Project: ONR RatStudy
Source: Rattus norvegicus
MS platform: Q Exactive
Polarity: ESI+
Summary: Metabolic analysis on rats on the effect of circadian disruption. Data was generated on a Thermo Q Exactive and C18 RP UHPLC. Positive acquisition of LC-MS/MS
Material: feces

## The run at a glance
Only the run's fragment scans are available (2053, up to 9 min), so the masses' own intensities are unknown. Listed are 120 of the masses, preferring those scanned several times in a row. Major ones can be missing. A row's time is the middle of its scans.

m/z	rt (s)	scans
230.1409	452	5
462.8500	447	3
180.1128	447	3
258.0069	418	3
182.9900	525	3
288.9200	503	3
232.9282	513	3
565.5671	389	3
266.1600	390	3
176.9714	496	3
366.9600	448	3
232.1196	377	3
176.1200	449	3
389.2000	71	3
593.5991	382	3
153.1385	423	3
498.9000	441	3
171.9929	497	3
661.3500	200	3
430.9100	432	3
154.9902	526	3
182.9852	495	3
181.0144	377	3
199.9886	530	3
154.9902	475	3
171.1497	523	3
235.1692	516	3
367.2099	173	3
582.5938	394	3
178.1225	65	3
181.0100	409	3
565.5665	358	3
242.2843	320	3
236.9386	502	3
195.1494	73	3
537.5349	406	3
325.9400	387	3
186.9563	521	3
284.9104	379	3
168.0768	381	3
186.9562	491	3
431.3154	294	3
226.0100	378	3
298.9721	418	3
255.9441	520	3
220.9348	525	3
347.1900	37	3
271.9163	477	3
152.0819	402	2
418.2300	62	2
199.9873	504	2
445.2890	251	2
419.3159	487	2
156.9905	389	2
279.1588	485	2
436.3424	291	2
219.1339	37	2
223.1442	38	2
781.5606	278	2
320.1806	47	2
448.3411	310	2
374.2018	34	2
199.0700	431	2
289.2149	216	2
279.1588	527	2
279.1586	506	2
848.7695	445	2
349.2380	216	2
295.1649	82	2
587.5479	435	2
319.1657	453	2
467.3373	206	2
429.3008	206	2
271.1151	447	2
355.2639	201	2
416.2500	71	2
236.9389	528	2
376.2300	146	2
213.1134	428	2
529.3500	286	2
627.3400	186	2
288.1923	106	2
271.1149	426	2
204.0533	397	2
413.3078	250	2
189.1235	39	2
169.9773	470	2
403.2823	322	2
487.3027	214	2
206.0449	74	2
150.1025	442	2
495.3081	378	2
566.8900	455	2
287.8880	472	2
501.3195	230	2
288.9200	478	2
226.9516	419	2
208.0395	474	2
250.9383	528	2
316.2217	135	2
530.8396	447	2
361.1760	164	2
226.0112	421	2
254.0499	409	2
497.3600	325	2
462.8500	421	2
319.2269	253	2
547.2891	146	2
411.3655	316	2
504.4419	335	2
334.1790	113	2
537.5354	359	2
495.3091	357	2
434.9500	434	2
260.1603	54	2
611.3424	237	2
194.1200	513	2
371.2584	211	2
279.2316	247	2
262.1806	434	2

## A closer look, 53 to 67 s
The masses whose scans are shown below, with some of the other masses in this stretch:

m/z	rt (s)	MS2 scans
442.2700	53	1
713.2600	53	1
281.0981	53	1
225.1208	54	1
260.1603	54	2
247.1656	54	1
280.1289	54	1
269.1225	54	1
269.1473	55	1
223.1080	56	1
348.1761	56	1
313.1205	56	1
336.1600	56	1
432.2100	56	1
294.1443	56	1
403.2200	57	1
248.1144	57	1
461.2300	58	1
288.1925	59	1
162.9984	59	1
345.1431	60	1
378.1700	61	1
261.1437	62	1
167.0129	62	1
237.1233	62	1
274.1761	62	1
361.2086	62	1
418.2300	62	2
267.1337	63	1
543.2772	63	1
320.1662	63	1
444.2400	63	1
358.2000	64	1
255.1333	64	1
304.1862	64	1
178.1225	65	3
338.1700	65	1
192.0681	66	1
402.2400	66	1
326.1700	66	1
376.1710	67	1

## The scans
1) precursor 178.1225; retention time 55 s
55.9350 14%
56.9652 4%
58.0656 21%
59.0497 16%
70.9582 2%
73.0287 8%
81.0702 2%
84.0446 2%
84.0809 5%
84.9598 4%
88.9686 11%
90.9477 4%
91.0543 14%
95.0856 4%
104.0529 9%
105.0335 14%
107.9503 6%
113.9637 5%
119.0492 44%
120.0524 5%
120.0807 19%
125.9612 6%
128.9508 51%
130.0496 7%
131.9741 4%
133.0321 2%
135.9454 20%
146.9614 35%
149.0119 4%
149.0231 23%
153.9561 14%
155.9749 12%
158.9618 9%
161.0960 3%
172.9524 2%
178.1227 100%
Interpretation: The ion is C11H16NO+.

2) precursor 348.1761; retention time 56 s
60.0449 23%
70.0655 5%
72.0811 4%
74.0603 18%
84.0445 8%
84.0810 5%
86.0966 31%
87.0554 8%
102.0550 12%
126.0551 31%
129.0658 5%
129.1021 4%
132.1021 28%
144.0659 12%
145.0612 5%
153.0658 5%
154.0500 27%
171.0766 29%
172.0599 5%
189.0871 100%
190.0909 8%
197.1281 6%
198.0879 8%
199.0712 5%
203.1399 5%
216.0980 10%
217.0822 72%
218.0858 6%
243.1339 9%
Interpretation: Ion C14H26N3O7+, likely [M+H]+ of C14H25N3O7; structure open. (p = 0.98). Class: Carboxylic acids and derivatives.
Peak assignments:
60.0449 C2H6NO+
70.0655 C4H8N+
72.0811 C4H10N+
74.0603 C3H8NO+
84.0445 C4H6NO+
84.0810 C5H10N+
86.0966 C5H12N+
87.0554 C3H7N2O+
102.0550 C4H8NO2+
126.0551 C6H8NO2+
129.0658 C5H9N2O2+
129.1021 C6H13N2O+
132.1021 C6H14NO2+
144.0659 C6H10NO3+
145.0612 C5H9N2O3+
153.0658 C7H9N2O2+
154.0500 C7H8NO3+
171.0766 C7H11N2O3+
172.0599 C7H10NO4+
189.0871 C7H13N2O4+
197.1281 C10H17N2O2+
198.0879 C8H12N3O3+
199.0712 C8H11N2O4+
203.1399 C9H19N2O3+
216.0980 C8H14N3O4+
217.0822 C8H13N2O5+
243.1339 C11H19N2O4+
Possible structures for C14H25N3O7 [M+H]+ (probability):
Ser-Glu-Leu, CC(C)CC(NC(=O)C(CCC(=O)O)NC(=O)C(N)CO)C(=O)O 24%
Ser-Glu-Ile, CCC(C)C(NC(=O)C(CCC(=O)O)NC(=O)C(N)CO)C(=O)O 7%
none of these 69%

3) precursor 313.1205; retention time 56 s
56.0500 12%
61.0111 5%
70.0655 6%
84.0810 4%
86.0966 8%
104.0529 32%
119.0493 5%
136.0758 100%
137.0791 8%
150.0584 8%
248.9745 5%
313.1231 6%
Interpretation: [M+H]+ of C14H20N2O4S; probably Methionyl-tyrosine, CSCCC(N)C(=O)NC(Cc1ccc(O)cc1)C(=O)O or a near isomer. (p = 0.73). Class: Carboxylic acids and derivatives.
Peak assignments:
56.0500 C3H6N+
61.0111 C2H5S+
70.0655 C4H8N+
84.0810 C5H10N+
86.0966 C5H12N+
104.0529 C4H10NS+
119.0493 C8H7O+
136.0758 C8H10NO+
150.0584 C5H12NO2S+
313.1231 precursor

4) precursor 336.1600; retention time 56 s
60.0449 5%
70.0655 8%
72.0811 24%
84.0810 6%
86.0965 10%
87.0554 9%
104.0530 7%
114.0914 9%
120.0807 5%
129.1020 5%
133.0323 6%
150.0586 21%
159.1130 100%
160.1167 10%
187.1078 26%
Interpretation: Tentatively Ser-Val-Met, CSCCC(NC(=O)C(NC(=O)C(N)CO)C(C)C)C(=O)O or a related isomer (C13H25N3O5S, [M+H]+). (p = 0.63).
Peak assignments:
60.0449 C2H6NO+
70.0655 C4H8N+
72.0811 C4H10N+
84.0810 C5H10N+
86.0965 C5H12N+
87.0554 C3H7N2O+
104.0530 C4H10NS+
114.0914 C6H12NO+
120.0807 C8H10N+
129.1020 C6H13N2O+
133.0323 C5H9O2S+
150.0586 C5H12NO2S+
159.1130 C7H15N2O2+
187.1078 C8H15N2O3+

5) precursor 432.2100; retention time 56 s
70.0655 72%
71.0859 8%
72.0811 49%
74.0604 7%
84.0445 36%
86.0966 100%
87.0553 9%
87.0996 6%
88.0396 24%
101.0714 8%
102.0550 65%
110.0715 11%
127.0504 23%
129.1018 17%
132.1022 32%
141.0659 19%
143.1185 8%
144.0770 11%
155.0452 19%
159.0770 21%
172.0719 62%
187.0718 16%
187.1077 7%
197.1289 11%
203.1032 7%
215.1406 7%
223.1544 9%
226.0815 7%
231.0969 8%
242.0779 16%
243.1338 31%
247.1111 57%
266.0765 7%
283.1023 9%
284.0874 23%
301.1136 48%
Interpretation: Low-mass fragments fit 155.0452 C6H7N2O3+, 143.1185 C7H15N2O+, 141.0659 C6H9N2O2+, 132.1022 C6H14NO2+, 102.0550 C4H8NO2+, 101.0714 C4H9N2O+, 88.0396 C3H6NO2+, 87.0553 C3H7N2O+, 86.0966 C5H12N+, 84.0445 C4H6NO+, 74.0604 C3H8NO+, 72.0811 C4H10N+, 71.0859 C5H11+, 70.0655 C4H8N+. Possible markers: 86.0966 (leucine or isoleucine immonium), 84.0445 (glutamate or glutamine fragment), 70.0655 (proline immonium).

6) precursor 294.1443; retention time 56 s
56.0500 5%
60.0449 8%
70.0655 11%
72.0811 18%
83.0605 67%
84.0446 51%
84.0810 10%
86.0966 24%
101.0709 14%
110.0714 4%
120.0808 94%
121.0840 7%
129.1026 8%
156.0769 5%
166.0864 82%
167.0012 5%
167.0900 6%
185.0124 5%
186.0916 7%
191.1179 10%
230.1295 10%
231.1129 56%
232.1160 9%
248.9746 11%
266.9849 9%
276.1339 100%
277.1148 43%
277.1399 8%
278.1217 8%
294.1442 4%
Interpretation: Tentatively Gln-Phe, NC(=O)CCC(N)C(=O)NC(Cc1ccccc1)C(=O)O or a related isomer (C14H19N3O4, [M+H]+). (p = 0.67). Class: Carboxylic acids and derivatives.
Peak assignments:
56.0500 C3H6N+
60.0449 C2H6NO+
70.0655 C4H8N+
72.0811 C4H10N+
83.0605 C4H7N2+
84.0446 C4H6NO+
84.0810 C5H10N+
86.0966 C5H12N+
101.0709 C4H9N2O+
110.0714 C5H8N3+
120.0808 C8H10N+
129.1026 C6H13N2O+
156.0769 C6H10N3O2+
166.0864 C9H12NO2+
186.0916 C12H12NO+
191.1179 C11H15N2O+
230.1295 C13H16N3O+ loss of CH2O2 + H2O
231.1129 C13H15N2O2+ loss of CH5NO2
276.1339 C14H18N3O3+ loss of H2O
294.1442 precursor

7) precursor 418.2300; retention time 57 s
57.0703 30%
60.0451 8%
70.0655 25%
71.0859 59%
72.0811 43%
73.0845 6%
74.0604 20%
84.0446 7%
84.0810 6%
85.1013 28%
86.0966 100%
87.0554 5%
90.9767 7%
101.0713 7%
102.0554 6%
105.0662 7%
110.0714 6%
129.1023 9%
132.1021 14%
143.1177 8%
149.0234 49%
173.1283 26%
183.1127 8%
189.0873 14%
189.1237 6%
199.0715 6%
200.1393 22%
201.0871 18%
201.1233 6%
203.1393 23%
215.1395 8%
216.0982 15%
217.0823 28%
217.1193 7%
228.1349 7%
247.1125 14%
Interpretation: Low-mass fragments fit 102.0554 C4H8NO2+, 101.0713 C4H9N2O+, 87.0554 C3H7N2O+, 86.0966 C5H12N+, 85.1013 C6H13+, 84.0810 C5H10N+, 84.0446 C4H6NO+, 74.0604 C3H8NO+, 72.0811 C4H10N+, 71.0859 C5H11+, 70.0655 C4H8N+, 60.0451 C2H6NO+, 57.0703 C4H9+. Possible markers: 86.0966 (leucine or isoleucine immonium), 70.0655 (proline immonium).

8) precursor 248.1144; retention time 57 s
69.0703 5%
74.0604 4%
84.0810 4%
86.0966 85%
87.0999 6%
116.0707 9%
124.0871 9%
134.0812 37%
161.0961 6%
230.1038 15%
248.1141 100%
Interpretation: Ion C11H14N5O2+, likely [M+H]+ of C11H13N5O2; structure open.

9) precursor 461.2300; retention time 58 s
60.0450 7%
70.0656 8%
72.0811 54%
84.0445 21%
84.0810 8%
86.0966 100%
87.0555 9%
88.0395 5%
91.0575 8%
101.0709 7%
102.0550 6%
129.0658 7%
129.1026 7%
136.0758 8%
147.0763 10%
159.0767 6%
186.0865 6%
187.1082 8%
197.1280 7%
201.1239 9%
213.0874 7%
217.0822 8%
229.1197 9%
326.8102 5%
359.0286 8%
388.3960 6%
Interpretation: Formula candidates: C24H33N2O7+, score 0.09. Low-mass fragments fit 147.0763 C5H11N2O3+, 129.1026 C6H13N2O+, 129.0658 C5H9N2O2+, 102.0550 C4H8NO2+, 101.0709 C4H9N2O+, 88.0395 C3H6NO2+, 87.0555 C3H7N2O+, 86.0966 C5H12N+, 84.0810 C5H10N+, 84.0445 C4H6NO+, 72.0811 C4H10N+, 70.0656 C4H8N+, 60.0450 C2H6NO+. Possible markers: 86.0966 (leucine or isoleucine immonium), 84.0445 (glutamate or glutamine fragment).

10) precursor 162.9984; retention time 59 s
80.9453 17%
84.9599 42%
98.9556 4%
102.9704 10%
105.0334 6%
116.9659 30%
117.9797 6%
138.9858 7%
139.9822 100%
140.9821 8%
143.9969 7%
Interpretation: Likely inorganic or metal-containing ion. This scan alone may not settle the call. (p = 0.78)

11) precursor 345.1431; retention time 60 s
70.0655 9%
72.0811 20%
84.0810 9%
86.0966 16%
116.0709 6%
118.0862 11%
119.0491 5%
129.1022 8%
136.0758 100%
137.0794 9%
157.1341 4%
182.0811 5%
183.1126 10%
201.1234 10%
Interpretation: [M+H]+ of C18H20N2O5; probably Tyr-Tyr, NC(Cc1ccc(O)cc1)C(=O)NC(Cc1ccc(O)cc1)C(=O)O or a near isomer. (p = 0.70). Class: Carboxylic acids and derivatives.
Peak assignments:
70.0655 C4H8N+
72.0811 C4H10N+
84.0810 C5H10N+
86.0966 C5H12N+
116.0709 C5H10NO2+
118.0862 C5H12NO2+
119.0491 C8H7O+
129.1022 C6H13N2O+
136.0758 C8H10NO+
182.0811 C9H12NO3+
183.1126 C9H15N2O2+

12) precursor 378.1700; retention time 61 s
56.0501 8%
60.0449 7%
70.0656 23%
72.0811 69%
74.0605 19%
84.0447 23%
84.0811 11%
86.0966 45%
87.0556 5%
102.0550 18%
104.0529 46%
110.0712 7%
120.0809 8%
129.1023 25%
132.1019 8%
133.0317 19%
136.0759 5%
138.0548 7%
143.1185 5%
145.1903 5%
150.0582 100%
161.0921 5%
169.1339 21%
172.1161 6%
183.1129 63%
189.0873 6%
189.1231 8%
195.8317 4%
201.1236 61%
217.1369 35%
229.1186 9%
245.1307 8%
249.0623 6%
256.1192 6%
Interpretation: Tentatively Glu-Val-Met, CSCCC(NC(=O)C(NC(=O)C(N)CCC(=O)O)C(C)C)C(=O)O or a related isomer (C15H27N3O6S, [M+H]+). (p = 0.54).
Peak assignments:
56.0501 C3H6N+
60.0449 C2H6NO+
70.0656 C4H8N+
72.0811 C4H10N+
74.0605 C3H8NO+
84.0447 C4H6NO+
84.0811 C5H10N+
86.0966 C5H12N+
87.0556 C3H7N2O+
102.0550 C4H8NO2+
104.0529 C4H10NS+
110.0712 C5H8N3+
120.0809 C8H10N+
129.1023 C6H13N2O+
132.1019 C6H14NO2+
133.0317 C5H9O2S+
136.0759 C8H10NO+
138.0548 C7H8NO2+
143.1185 C7H15N2O+
150.0582 C5H12NO2S+
161.0921 C6H13N2O3+
169.1339 C9H17N2O+
172.1161 C9H18NS+
183.1129 C9H15N2O2+
189.0873 C7H13N2O4+
189.1231 C8H17N2O3+
201.1236 C9H17N2O3+
217.1369 C10H21N2OS+
229.1186 C10H17N2O4+
245.1307 C11H21N2O2S+
256.1192 C12H18NO5+

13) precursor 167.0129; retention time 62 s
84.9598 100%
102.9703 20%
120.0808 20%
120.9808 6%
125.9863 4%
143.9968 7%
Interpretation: Reads as calcium adduct ion (CaC5H7N2O2+). (p = 0.86)

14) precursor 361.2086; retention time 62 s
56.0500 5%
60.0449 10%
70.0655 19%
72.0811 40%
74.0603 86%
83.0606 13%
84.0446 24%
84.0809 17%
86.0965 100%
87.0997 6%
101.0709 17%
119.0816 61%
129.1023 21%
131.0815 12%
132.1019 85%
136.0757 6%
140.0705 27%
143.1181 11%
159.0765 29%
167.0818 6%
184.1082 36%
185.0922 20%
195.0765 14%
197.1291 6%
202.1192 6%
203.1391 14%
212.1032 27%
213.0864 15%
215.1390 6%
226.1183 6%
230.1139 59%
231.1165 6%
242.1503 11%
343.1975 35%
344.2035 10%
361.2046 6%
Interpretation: Tentatively Gln-Thr-Leu, CC(C)CC(NC(=O)C(NC(=O)C(N)CCC(N)=O)C(C)O)C(=O)O or a related isomer (C15H28N4O6, [M+H]+). (p = 0.51).
Peak assignments:
56.0500 C3H6N+
60.0449 C2H6NO+
70.0655 C4H8N+
72.0811 C4H10N+
74.0603 C3H8NO+
83.0606 C4H7N2+
84.0446 C4H6NO+
84.0809 C5H10N+
86.0965 C5H12N+
101.0709 C4H9N2O+
119.0816 C4H11N2O2+
129.1023 C6H13N2O+
131.0815 C5H11N2O2+
132.1019 C6H14NO2+
136.0757 C8H10NO+
140.0705 C7H10NO2+
143.1181 C7H15N2O+
159.0765 C6H11N2O3+
167.0818 C8H11N2O2+
184.1082 C8H14N3O2+
185.0922 C8H13N2O3+
195.0765 C9H11N2O3+
197.1291 C10H17N2O2+
202.1192 C8H16N3O3+
203.1391 C9H19N2O3+
212.1032 C9H14N3O3+
213.0864 C9H13N2O4+
215.1390 C10H19N2O3+
226.1183 C10H16N3O3+
230.1139 C9H16N3O4+
242.1503 C11H20N3O3+
343.1975 C15H27N4O5+ loss of H2O
361.2046 precursor
Possible structures for C15H28N4O6 [M+H]+ (probability):
Gln-Thr-Leu, CC(C)CC(NC(=O)C(NC(=O)C(N)CCC(N)=O)C(C)O)C(=O)O 30%
Gln-Thr-Ile, CCC(C)C(NC(=O)C(NC(=O)C(N)CCC(N)=O)C(C)O)C(=O)O 11%
none of these 59%

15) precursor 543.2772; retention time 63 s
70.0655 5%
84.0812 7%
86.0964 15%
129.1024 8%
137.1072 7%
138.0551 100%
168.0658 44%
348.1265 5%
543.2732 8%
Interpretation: Best ion formula, uncertain: C23H39N6O9+. This spectrum alone may not be enough to confirm it. (p = 0.65).
Peak assignments:
70.0655 C4H8N+
84.0812 C5H10N+
86.0964 C5H12N+
129.1024 C6H13N2O+
137.1072 C8H13N2+
138.0551 C7H8NO2+
168.0658 C8H10NO3+
543.2732 precursor

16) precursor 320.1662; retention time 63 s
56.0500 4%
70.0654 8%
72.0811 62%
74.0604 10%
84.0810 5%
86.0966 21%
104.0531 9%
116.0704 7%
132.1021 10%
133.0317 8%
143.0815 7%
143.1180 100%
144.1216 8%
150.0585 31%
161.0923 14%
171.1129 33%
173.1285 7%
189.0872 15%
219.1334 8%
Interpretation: Low-mass fragments fit 116.0704 C5H10NO2+, 86.0966 C5H12N+, 74.0604 C3H8NO+, 72.0811 C4H10N+, 70.0654 C4H8N+. Possible markers: 86.0966 (leucine or isoleucine immonium).

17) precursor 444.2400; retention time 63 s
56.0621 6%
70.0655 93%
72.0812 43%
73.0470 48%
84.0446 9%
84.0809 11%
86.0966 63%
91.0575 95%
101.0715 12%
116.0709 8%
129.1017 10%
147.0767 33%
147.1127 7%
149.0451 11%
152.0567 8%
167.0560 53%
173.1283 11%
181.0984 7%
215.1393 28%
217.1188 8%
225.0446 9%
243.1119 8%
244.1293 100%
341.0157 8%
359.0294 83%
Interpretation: Low-mass fragments fit 147.1127 C6H15N2O2+, 116.0709 C5H10NO2+, 101.0715 C4H9N2O+, 86.0966 C5H12N+, 84.0809 C5H10N+, 84.0446 C4H6NO+, 72.0812 C4H10N+, 70.0655 C4H8N+. Possible markers: 86.0966 (leucine or isoleucine immonium), 70.0655 (proline immonium).

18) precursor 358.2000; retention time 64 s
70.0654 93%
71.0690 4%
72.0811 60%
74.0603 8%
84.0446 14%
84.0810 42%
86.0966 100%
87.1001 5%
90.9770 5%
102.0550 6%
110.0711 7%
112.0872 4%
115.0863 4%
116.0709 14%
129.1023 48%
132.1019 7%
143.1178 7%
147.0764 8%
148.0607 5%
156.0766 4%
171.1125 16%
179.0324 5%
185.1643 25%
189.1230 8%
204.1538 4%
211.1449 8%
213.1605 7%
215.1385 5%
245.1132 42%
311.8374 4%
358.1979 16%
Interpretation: Ion C16H28N3O6+, likely [M+H]+ of C16H27N3O6; structure open. (p = 0.94).
Peak assignments:
70.0654 C4H8N+
72.0811 C4H10N+
74.0603 C3H8NO+
84.0446 C4H6NO+
84.0810 C5H10N+
86.0966 C5H12N+
102.0550 C4H8NO2+
110.0711 C5H8N3+
112.0872 C5H10N3+
115.0863 C5H11N2O+
116.0709 C5H10NO2+
129.1023 C6H13N2O+
132.1019 C6H14NO2+
143.1178 C7H15N2O+
147.0764 C5H11N2O3+
148.0607 C5H10NO4+
156.0766 C6H10N3O2+
171.1125 C8H15N2O2+
185.1643 C10H21N2O+
189.1230 C8H17N2O3+
211.1449 C11H19N2O2+
213.1605 C11H21N2O2+
215.1385 C10H19N2O3+
245.1132 C10H17N2O5+
358.1979 precursor

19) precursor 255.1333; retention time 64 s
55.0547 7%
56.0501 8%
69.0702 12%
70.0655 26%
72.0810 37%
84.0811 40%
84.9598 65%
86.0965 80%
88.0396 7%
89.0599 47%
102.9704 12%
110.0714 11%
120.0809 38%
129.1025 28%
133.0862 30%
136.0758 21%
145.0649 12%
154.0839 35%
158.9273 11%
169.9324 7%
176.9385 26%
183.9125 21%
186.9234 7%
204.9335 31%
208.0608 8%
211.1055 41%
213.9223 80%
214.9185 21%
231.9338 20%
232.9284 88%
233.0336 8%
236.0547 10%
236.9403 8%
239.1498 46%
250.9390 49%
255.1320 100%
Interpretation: Ion C10H20N2NaO4+, likely [M+Na]+ of C10H20N2O4; structure open.

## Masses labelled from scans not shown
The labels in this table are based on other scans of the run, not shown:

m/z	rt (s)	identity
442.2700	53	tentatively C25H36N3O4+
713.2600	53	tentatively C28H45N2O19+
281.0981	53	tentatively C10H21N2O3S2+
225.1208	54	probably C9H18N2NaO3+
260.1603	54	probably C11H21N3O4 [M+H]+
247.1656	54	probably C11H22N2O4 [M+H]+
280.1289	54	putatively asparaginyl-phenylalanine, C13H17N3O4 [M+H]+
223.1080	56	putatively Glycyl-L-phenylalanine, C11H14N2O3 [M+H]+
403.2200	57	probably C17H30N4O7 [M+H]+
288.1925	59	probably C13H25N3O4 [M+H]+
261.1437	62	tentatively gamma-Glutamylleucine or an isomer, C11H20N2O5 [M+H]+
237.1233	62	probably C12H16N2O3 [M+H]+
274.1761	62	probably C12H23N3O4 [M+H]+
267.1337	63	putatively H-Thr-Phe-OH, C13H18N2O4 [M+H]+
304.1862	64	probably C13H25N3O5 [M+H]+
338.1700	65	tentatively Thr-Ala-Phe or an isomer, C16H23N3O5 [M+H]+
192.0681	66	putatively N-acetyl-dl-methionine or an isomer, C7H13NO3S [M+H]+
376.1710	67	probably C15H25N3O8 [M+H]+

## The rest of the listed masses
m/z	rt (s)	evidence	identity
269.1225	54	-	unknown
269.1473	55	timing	probably [M+Na]+ of the molecule that gives 247.1656 (C11H22N2O4)
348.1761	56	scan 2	probably C14H25N3O7 [M+H]+
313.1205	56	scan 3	likely Methionyl-tyrosine or an isomer, C14H20N2O4S [M+H]+
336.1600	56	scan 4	tentatively Ser-Val-Met or an isomer, C13H25N3O5S [M+H]+
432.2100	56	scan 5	unknown
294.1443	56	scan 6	tentatively Gln-Phe or an isomer, C14H19N3O4 [M+H]+
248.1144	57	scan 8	probably C11H13N5O2 [M+H]+
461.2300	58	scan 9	unknown
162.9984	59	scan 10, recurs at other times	probably an inorganic or metal-containing ion (perhaps background, or a peak's tail)
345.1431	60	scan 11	likely Tyr-Tyr or an isomer, C18H20N2O5 [M+H]+
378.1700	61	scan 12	tentatively Glu-Val-Met or an isomer, C15H27N3O6S [M+H]+
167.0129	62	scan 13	probably a calcium adduct ion
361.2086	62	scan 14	tentatively Gln-Thr-Leu or an isomer, C15H28N4O6 [M+H]+
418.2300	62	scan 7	unknown
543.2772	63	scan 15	tentatively C23H39N6O9+
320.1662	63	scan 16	unknown
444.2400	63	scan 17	unknown
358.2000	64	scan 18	probably C16H27N3O6 [M+H]+
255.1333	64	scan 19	probably C10H20N2O4 [M+Na]+
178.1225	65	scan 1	probably C11H16NO+
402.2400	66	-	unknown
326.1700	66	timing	probably [M+Na]+ of the molecule that gives 304.1862 (C13H25N3O5)

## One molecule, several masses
- At 54 s, 2 masses probably come from one molecule, C11H22N2O4: 247.1656 [M+H]+ and 269.1473 [M+Na]+.
- At 64 s, 2 masses probably come from one molecule, C13H25N3O5: 304.1862 [M+H]+ and 326.1700 [M+Na]+.